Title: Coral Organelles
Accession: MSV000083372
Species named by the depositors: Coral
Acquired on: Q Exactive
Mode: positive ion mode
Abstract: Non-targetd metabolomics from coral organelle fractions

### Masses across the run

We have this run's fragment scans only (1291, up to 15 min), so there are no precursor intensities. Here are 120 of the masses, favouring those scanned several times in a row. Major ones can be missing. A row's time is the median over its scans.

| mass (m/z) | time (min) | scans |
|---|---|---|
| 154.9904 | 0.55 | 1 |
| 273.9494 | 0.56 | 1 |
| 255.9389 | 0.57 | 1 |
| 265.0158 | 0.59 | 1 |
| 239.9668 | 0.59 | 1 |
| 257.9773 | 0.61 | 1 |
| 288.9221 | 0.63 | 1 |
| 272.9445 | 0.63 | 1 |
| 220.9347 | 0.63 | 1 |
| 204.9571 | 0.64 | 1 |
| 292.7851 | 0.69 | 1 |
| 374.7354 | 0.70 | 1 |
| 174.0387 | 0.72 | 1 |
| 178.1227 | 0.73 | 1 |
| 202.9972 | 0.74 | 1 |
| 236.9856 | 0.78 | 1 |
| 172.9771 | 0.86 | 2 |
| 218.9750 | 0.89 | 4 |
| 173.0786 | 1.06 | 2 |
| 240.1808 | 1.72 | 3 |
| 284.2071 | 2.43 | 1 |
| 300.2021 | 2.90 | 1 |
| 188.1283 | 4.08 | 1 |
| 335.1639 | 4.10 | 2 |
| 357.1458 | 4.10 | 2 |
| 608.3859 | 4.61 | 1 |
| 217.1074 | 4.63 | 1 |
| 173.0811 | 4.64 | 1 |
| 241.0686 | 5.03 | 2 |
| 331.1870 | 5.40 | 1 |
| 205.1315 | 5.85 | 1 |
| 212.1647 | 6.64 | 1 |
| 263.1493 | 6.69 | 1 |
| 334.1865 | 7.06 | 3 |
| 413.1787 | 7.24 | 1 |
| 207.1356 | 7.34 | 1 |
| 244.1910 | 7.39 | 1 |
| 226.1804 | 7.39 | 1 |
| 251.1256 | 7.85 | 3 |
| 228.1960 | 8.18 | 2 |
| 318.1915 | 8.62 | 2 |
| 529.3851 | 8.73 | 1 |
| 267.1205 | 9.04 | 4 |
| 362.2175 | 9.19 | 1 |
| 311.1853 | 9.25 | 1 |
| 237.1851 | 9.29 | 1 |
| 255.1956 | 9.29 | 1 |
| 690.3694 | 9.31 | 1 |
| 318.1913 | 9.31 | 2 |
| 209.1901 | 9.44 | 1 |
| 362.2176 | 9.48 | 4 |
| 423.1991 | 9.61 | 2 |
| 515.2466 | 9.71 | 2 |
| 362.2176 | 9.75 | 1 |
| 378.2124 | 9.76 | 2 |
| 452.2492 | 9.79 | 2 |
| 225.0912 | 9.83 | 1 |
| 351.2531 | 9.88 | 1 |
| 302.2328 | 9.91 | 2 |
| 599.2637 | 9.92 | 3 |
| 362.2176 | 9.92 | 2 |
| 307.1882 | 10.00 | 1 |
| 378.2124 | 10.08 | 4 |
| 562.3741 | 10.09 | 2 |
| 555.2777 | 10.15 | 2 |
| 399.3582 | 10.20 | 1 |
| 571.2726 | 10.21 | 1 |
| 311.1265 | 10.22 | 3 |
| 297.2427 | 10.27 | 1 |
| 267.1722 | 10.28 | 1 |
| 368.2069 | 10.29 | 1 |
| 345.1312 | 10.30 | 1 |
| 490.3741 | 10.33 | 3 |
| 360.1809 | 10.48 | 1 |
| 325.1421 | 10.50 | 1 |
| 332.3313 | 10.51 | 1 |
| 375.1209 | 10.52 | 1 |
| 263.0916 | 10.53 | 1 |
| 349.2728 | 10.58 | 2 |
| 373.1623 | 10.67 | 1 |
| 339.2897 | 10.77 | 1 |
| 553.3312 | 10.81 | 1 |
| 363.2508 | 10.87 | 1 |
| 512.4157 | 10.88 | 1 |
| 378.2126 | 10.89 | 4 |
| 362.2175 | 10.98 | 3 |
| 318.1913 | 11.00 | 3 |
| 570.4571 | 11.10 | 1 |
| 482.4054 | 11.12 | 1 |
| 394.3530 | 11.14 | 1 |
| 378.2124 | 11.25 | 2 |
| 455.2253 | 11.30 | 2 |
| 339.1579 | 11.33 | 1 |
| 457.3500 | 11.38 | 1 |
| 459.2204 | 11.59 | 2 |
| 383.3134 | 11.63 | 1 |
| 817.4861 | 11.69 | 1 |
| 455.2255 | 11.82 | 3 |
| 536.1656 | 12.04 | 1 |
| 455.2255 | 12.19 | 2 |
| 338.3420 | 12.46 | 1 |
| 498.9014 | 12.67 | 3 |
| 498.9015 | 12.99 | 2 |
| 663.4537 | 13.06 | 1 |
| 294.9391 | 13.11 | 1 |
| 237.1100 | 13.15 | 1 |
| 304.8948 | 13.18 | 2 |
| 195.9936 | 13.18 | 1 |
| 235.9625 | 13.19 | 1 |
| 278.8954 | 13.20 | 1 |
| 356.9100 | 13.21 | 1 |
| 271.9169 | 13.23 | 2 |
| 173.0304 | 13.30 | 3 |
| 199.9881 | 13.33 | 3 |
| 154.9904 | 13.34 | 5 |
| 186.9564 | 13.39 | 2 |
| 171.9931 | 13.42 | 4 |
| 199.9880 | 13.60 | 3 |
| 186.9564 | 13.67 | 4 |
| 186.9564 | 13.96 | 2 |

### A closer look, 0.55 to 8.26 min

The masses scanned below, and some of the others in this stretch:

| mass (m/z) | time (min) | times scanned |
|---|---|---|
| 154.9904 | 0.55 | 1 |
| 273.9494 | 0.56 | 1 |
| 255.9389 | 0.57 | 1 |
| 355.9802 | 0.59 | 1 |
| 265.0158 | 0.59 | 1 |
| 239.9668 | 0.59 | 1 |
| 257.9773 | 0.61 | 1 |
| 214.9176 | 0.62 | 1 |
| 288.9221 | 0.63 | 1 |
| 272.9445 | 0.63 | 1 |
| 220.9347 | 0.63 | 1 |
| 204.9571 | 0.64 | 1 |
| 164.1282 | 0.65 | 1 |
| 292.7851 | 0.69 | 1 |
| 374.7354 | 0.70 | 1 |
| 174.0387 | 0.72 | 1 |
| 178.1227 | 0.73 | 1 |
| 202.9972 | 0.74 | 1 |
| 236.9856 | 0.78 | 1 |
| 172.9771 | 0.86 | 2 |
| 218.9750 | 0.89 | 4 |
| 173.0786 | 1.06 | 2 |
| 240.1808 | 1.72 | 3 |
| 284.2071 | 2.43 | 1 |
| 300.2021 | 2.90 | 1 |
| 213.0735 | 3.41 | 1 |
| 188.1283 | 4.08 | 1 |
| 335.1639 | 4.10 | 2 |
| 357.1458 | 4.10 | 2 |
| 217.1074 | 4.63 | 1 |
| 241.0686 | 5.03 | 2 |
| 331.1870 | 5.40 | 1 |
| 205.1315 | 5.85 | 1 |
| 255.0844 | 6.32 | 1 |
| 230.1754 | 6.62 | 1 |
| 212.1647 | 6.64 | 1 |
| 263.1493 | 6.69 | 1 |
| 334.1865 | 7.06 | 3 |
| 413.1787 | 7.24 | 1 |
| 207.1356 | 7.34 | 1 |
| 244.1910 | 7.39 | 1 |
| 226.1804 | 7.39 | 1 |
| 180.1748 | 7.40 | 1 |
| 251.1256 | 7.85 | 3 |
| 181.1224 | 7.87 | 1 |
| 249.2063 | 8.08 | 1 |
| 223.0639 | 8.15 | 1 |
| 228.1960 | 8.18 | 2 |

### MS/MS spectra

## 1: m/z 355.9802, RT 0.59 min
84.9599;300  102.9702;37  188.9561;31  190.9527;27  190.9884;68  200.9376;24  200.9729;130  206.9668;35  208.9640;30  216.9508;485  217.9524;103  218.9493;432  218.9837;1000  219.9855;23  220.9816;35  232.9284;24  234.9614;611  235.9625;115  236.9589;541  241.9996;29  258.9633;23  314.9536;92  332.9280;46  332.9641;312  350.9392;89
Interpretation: Likely inorganic or metal-containing ion.

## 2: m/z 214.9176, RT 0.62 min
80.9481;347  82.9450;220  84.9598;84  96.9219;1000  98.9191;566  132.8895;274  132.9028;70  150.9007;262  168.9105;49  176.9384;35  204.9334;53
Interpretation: Likely inorganic or metal-containing ion.

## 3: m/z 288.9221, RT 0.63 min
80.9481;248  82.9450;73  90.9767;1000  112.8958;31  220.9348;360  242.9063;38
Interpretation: Likely inorganic or metal-containing ion.

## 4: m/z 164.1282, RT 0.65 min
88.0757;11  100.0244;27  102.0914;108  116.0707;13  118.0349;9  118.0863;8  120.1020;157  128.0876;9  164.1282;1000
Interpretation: Likely tris(2-hydroxyethyl)-methylazanium, C[N+](CCO)(CCO)CCO (C7H18NO3, [M]+).
Candidates for C7H18NO3 [M]+, with the chance of each:
tris(2-hydroxyethyl)-methylazanium, C[N+](CCO)(CCO)CCO: 0.71
something else: 0.29
Peak formulas, by exact mass:
88.0757: C4H10NO+ (C3H8O2 lost)
102.0914: C5H12NO+ (C2H6O2 lost)
116.0707: C5H10NO2+
118.0863: C5H12NO2+ (C2H6O lost)
120.1020: C5H14NO2+ (C2H4O lost)
164.1282: C7H18NO3+ precursor

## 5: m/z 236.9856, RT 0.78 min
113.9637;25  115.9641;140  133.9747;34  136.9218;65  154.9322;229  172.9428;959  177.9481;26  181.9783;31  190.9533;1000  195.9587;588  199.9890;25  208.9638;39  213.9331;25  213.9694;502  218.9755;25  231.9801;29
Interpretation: Likely inorganic or metal-containing ion.

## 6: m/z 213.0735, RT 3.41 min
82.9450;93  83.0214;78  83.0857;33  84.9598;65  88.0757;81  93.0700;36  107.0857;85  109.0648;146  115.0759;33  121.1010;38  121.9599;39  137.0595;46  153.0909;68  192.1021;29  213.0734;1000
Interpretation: Small ions: 115.0759 C6H11O2+, 83.0857 C6H11+.

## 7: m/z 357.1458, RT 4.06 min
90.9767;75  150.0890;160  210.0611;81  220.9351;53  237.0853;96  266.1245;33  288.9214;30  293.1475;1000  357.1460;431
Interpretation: Best ion formula, uncertain: C14H26N2NaO5S+.
Peak formulas, by exact mass:
150.0890: C7H13NNaO+
237.0853: C9H14N2NaO4+
293.1475: C13H22N2NaO4+ (CH4OS lost)
357.1460: C14H26N2NaO5S+ precursor

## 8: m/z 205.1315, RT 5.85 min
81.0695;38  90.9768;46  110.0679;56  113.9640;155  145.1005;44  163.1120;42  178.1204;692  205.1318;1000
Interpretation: Best ion formula, uncertain: C10H18N2NaO+. A better scan would help confirm this.
Peak formulas, by exact mass:
81.0695: C6H9+
178.1204: C9H17NNaO+ (HCN lost)
205.1318: C10H18N2NaO+ precursor

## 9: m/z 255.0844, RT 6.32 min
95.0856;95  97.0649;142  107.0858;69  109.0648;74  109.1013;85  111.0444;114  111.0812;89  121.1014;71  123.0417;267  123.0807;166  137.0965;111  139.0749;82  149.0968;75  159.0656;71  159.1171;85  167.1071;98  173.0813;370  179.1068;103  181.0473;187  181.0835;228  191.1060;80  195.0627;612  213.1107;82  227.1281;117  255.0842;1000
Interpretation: C10H16NaO6+; most likely C10H16O6 as [M+Na]+. No structure assigned.
Candidates for C10H16O6 [M+Na]+, with the chance of each:
1,3-diacetyloxypropan-2-yl propanoate, CCC(=O)OC(COC(C)=O)COC(C)=O: 0.20
Glycerol 1-propanoate diacetate, CCC(=O)OCC(COC(C)=O)OC(C)=O: 0.09
something else: 0.71
Peak formulas, by exact mass:
95.0856: C7H11+
97.0649: C6H9O+
107.0858: C8H11+
109.0648: C7H9O+
109.1013: C8H13+
111.0444: C6H7O2+
111.0812: C7H11O+
137.0965: C9H13O+
139.0749: C8H11O2+
159.0656: C7H11O4+ (C3H5NaO2 lost)
173.0813: C8H13O4+ (C2H3NaO2 lost)
181.0473: C7H10NaO4+ (C3H6O2 lost)
181.0835: C8H14NaO3+ (C2H2O3 lost)
195.0627: C8H12NaO4+ (C2H4O2 lost)
255.0842: C10H16NaO6+ precursor

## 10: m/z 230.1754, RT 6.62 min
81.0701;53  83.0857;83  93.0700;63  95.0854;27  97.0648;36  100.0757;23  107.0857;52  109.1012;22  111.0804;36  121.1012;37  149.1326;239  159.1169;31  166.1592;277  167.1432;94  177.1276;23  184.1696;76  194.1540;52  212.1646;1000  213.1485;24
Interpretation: C12H24NO3+; most likely C12H23NO3 as [M+H]+. No structure assigned. Class: Fatty Acyls.
Candidates for C12H23NO3 [M+H]+, with the chance of each:
12-amino-12-oxododecanoic acid, NC(=O)CCCCCCCCCCC(=O)O (in silico): 0.21
something else: 0.79
Peak formulas, by exact mass:
81.0701: C6H9+
83.0857: C6H11+
93.0700: C7H9+
107.0857: C8H11+
149.1326: C11H17+
166.1592: C11H20N+ (CH2O2 + H2O lost)
167.1432: C11H19O+ (CH5NO2 lost)
184.1696: C11H22NO+ (CH2O2 lost)
194.1540: C12H20NO+ (2 H2O lost)
212.1646: C12H22NO2+ (H2O lost)

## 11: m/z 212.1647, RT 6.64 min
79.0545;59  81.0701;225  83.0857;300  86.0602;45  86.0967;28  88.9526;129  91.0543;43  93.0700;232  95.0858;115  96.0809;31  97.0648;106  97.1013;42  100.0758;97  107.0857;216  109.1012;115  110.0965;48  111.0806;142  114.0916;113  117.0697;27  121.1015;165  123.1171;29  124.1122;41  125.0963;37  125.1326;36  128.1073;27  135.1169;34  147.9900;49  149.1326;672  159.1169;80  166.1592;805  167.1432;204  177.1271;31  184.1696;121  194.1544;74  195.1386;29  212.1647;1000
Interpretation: Appears at about the same time as scan 10, and together they fit one molecule, C12H23NO3, as [M+H]+ there and [M+H-H2O]+ here. That would make the ion C12H22NO2+.
Peak formulas, by exact mass:
79.0545: C6H7+
81.0701: C6H9+
83.0857: C6H11+
86.0602: C4H8NO+
91.0543: C7H7+
93.0700: C7H9+
95.0858: C7H11+
97.0648: C6H9O+
97.1013: C7H13+
100.0758: C5H10NO+
107.0857: C8H11+
109.1012: C8H13+
110.0965: C7H12N+
111.0806: C7H11O+
114.0916: C6H12NO+ (C6H10O lost)
121.1015: C9H13+ (C3H9NO2 lost)
124.1122: C8H14N+ (C4H8O2 lost)
125.0963: C8H13O+ (C4H9NO lost)
125.1326: C9H17+ (C3H5NO2 lost)
135.1169: C10H15+ (C2H7NO2 lost)
149.1326: C11H17+ (CH5NO2 lost)
159.1169: C12H15+ (2 H2O + NH3 lost)
166.1592: C11H20N+ (CH2O2 lost)
167.1432: C11H19O+ (CH3NO lost)
184.1696: C11H22NO+ (CO lost)
194.1544: C12H20NO+ (H2O lost)
212.1647: C12H22NO2+ precursor

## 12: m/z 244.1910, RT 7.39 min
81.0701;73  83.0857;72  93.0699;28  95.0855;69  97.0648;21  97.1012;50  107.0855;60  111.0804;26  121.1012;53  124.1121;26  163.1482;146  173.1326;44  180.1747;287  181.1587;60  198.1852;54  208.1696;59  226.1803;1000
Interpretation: C13H26NO3+; most likely C13H25NO3 as [M+H]+. No structure assigned.
Candidates for C13H25NO3 [M+H]+, with the chance of each:
13-amino-13-oxotridecanoic acid, NC(=O)CCCCCCCCCCCC(=O)O (in silico): 0.21
something else: 0.79
Peak formulas, by exact mass:
81.0701: C6H9+
83.0857: C6H11+
95.0855: C7H11+
97.1012: C7H13+
107.0855: C8H11+
121.1012: C9H13+
163.1482: C12H19+
173.1326: C13H17+
180.1747: C12H22N+ (CH2O2 + H2O lost)
181.1587: C12H21O+ (CH5NO2 lost)
198.1852: C12H24NO+ (CH2O2 lost)
208.1696: C13H22NO+ (2 H2O lost)
226.1803: C13H24NO2+ (H2O lost)

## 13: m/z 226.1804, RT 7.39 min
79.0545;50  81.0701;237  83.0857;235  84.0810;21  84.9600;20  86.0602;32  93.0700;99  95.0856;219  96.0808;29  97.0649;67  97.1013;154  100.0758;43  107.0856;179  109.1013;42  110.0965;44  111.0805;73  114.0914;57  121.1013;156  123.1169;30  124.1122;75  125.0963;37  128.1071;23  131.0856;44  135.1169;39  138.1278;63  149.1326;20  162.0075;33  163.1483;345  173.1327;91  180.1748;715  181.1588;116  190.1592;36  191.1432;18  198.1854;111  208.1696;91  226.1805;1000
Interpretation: Comes out with scan 12, and together they fit one molecule, C13H25NO3, as [M+H]+ there and [M+H-H2O]+ here. That would make the ion C13H24NO2+.
Peak formulas, by exact mass:
79.0545: C6H7+
81.0701: C6H9+
83.0857: C6H11+
84.0810: C5H10N+
93.0700: C7H9+
95.0856: C7H11+
96.0808: C6H10N+
97.0649: C6H9O+
97.1013: C7H13+
100.0758: C5H10NO+
107.0856: C8H11+
109.1013: C8H13+
110.0965: C7H12N+
111.0805: C7H11O+
114.0914: C6H12NO+
121.1013: C9H13+
123.1169: C9H15+
124.1122: C8H14N+
125.0963: C8H13O+
128.1071: C7H14NO+ (C6H10O lost)
131.0856: C10H11+
135.1169: C10H15+ (C3H9NO2 lost)
138.1278: C9H16N+ (C4H8O2 lost)
149.1326: C11H17+ (C2H7NO2 lost)
163.1483: C12H19+ (CH5NO2 lost)
173.1327: C13H17+ (2 H2O + NH3 lost)
180.1748: C12H22N+ (CH2O2 lost)
181.1588: C12H21O+ (CH3NO lost)
190.1592: C13H20N+ (2 H2O lost)
191.1432: C13H19O+ (H2O + NH3 lost)
208.1696: C13H22NO+ (H2O lost)
226.1805: C13H24NO2+ precursor

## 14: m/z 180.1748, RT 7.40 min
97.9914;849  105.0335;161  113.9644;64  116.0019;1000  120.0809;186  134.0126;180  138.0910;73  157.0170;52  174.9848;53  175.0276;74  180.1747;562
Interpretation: The ion is C12H22N+. This ion alone may not settle the call. Some main peaks are unassigned, so the spectrum may be mixed.

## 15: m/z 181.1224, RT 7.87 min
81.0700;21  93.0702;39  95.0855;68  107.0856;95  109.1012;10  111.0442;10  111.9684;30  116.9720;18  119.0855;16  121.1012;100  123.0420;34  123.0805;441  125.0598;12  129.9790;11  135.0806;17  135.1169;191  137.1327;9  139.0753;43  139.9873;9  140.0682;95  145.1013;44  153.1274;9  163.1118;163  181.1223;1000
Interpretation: The ion is C11H17O2+.
Peak formulas, by exact mass:
81.0700: C6H9+
93.0702: C7H9+ (C4H8O2 lost)
95.0855: C7H11+ (C4H6O2 lost)
107.0856: C8H11+ (C3H6O2 lost)
121.1012: C9H13+ (C2H4O2 lost)
135.1169: C10H15+ (CH2O2 lost)
139.0753: C8H11O2+ (C3H6 lost)
145.1013: C11H13+ (2 H2O lost)
163.1118: C11H15O+ (H2O lost)
181.1223: C11H17O2+ precursor

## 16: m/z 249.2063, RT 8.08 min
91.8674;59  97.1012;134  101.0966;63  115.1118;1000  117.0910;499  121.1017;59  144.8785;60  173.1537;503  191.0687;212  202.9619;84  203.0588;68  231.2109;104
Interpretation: C13H29O4+; most likely C13H28O4 as [M+H]+. No structure assigned.
Peak formulas, by exact mass:
97.1012: C7H13+
101.0966: C6H13O+
115.1118: C7H15O+
117.0910: C6H13O2+
121.1017: C9H13+
173.1537: C10H21O2+ (C3H8O2 lost)

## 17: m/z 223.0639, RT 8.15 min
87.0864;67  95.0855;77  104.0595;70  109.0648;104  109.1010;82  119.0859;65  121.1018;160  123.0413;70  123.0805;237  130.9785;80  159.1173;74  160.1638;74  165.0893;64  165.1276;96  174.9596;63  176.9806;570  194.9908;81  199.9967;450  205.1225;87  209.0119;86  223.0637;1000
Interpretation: Small ions: 119.0859 C9H11+, 109.0648 C7H9O+, 95.0855 C7H11+.

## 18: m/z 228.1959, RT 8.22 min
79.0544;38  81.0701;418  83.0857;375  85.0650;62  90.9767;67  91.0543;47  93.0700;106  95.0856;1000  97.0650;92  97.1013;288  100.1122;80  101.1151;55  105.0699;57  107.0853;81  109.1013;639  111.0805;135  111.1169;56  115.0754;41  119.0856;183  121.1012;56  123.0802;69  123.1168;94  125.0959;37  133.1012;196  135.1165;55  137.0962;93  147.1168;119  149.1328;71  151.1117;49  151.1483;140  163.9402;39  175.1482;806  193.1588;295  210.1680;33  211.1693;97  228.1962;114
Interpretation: The ion is C13H26NO2+. Class: Fatty Acyls.
Peak formulas, by exact mass:
81.0701: C6H9+
83.0857: C6H11+
85.0650: C5H9O+
91.0543: C7H7+
93.0700: C7H9+
95.0856: C7H11+
97.0650: C6H9O+
97.1013: C7H13+
100.1122: C6H14N+
105.0699: C8H9+
107.0853: C8H11+
109.1013: C8H13+
111.0805: C7H11O+
111.1169: C8H15+
115.0754: C6H11O2+
119.0856: C9H11+
121.1012: C9H13+
123.1168: C9H15+
133.1012: C10H13+
135.1165: C10H15+
147.1168: C11H15+
149.1328: C11H17+
151.1117: C10H15O+
151.1483: C11H19+ (C2H7NO2 lost)
175.1482: C13H19+ (2 H2O + NH3 lost)
193.1588: C13H21O+ (H2O + NH3 lost)
211.1693: C13H23O2+ (NH3 lost)
228.1962: C13H26NO2+ precursor

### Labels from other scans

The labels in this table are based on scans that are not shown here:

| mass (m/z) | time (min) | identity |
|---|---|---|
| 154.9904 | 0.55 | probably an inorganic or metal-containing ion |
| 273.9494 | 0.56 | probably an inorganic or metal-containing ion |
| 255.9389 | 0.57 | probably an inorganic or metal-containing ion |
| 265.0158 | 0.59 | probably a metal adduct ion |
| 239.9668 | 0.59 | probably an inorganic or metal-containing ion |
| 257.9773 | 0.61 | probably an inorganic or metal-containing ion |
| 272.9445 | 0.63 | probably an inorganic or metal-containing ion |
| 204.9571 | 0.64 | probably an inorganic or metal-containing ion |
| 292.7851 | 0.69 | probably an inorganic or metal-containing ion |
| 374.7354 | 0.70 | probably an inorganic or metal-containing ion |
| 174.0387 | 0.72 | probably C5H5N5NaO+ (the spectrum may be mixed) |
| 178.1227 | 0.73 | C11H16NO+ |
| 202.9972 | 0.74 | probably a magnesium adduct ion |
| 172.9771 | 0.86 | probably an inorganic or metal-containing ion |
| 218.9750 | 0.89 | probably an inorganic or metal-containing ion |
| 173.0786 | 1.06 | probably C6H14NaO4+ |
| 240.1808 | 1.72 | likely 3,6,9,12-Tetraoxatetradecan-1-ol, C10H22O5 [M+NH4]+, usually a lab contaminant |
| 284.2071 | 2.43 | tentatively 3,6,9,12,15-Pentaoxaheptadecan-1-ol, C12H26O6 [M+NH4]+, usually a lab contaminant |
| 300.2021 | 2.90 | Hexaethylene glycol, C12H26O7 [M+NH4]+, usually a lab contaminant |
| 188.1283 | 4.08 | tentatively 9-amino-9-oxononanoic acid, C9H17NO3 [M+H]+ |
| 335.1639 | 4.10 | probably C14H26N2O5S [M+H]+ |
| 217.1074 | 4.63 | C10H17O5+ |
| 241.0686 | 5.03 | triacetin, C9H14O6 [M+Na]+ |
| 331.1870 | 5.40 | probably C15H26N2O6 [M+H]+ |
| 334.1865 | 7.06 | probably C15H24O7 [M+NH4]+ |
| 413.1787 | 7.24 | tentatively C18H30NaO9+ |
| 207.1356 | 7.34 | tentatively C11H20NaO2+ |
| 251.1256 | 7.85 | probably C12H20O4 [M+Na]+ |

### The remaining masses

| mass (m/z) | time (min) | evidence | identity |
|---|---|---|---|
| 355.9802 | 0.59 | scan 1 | probably an inorganic or metal-containing ion |
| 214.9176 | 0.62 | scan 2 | probably an inorganic or metal-containing ion |
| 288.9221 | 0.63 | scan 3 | probably an inorganic or metal-containing ion |
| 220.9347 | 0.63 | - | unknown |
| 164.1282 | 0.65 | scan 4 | likely tris(2-hydroxyethyl)-methylazanium, C7H18NO3 [M]+, usually a lab contaminant |
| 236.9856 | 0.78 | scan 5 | probably an inorganic or metal-containing ion |
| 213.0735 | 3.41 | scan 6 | unknown |
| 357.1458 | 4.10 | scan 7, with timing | probably [M+Na]+ of the molecule that gives 335.1639 (C14H26N2O5S) |
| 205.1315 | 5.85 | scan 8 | tentatively C10H18N2NaO+ |
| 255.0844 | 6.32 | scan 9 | probably C10H16O6 [M+Na]+ |
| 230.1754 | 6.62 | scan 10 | probably C12H23NO3 [M+H]+ |
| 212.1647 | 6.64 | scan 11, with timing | probably [M+H-H2O]+ of the molecule that gives 230.1754 (C12H23NO3) |
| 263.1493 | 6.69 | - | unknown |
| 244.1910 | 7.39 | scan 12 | probably C13H25NO3 [M+H]+ |
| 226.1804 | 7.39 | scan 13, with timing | probably [M+H-H2O]+ of the molecule that gives 244.1910 (C13H25NO3) |
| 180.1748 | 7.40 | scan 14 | probably C12H22N+ (the spectrum may be mixed) |
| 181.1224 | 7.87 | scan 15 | C11H17O2+ |
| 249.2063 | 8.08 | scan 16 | probably C13H28O4 [M+H]+ |
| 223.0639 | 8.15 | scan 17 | unknown |
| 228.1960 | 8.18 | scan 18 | C13H26NO2+ |

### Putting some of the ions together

- At 4.10 min, 2 masses probably come from one molecule, C14H26N2O5S: 335.1639 [M+H]+ and 357.1458 [M+Na]+.
- At 6.62 min, 2 masses probably come from one molecule, C12H23NO3: 230.1754 [M+H]+ and 212.1647 [M+H-H2O]+.
- At 7.39 min, 2 masses probably come from one molecule, C13H25NO3: 244.1910 [M+H]+ and 226.1804 [M+H-H2O]+.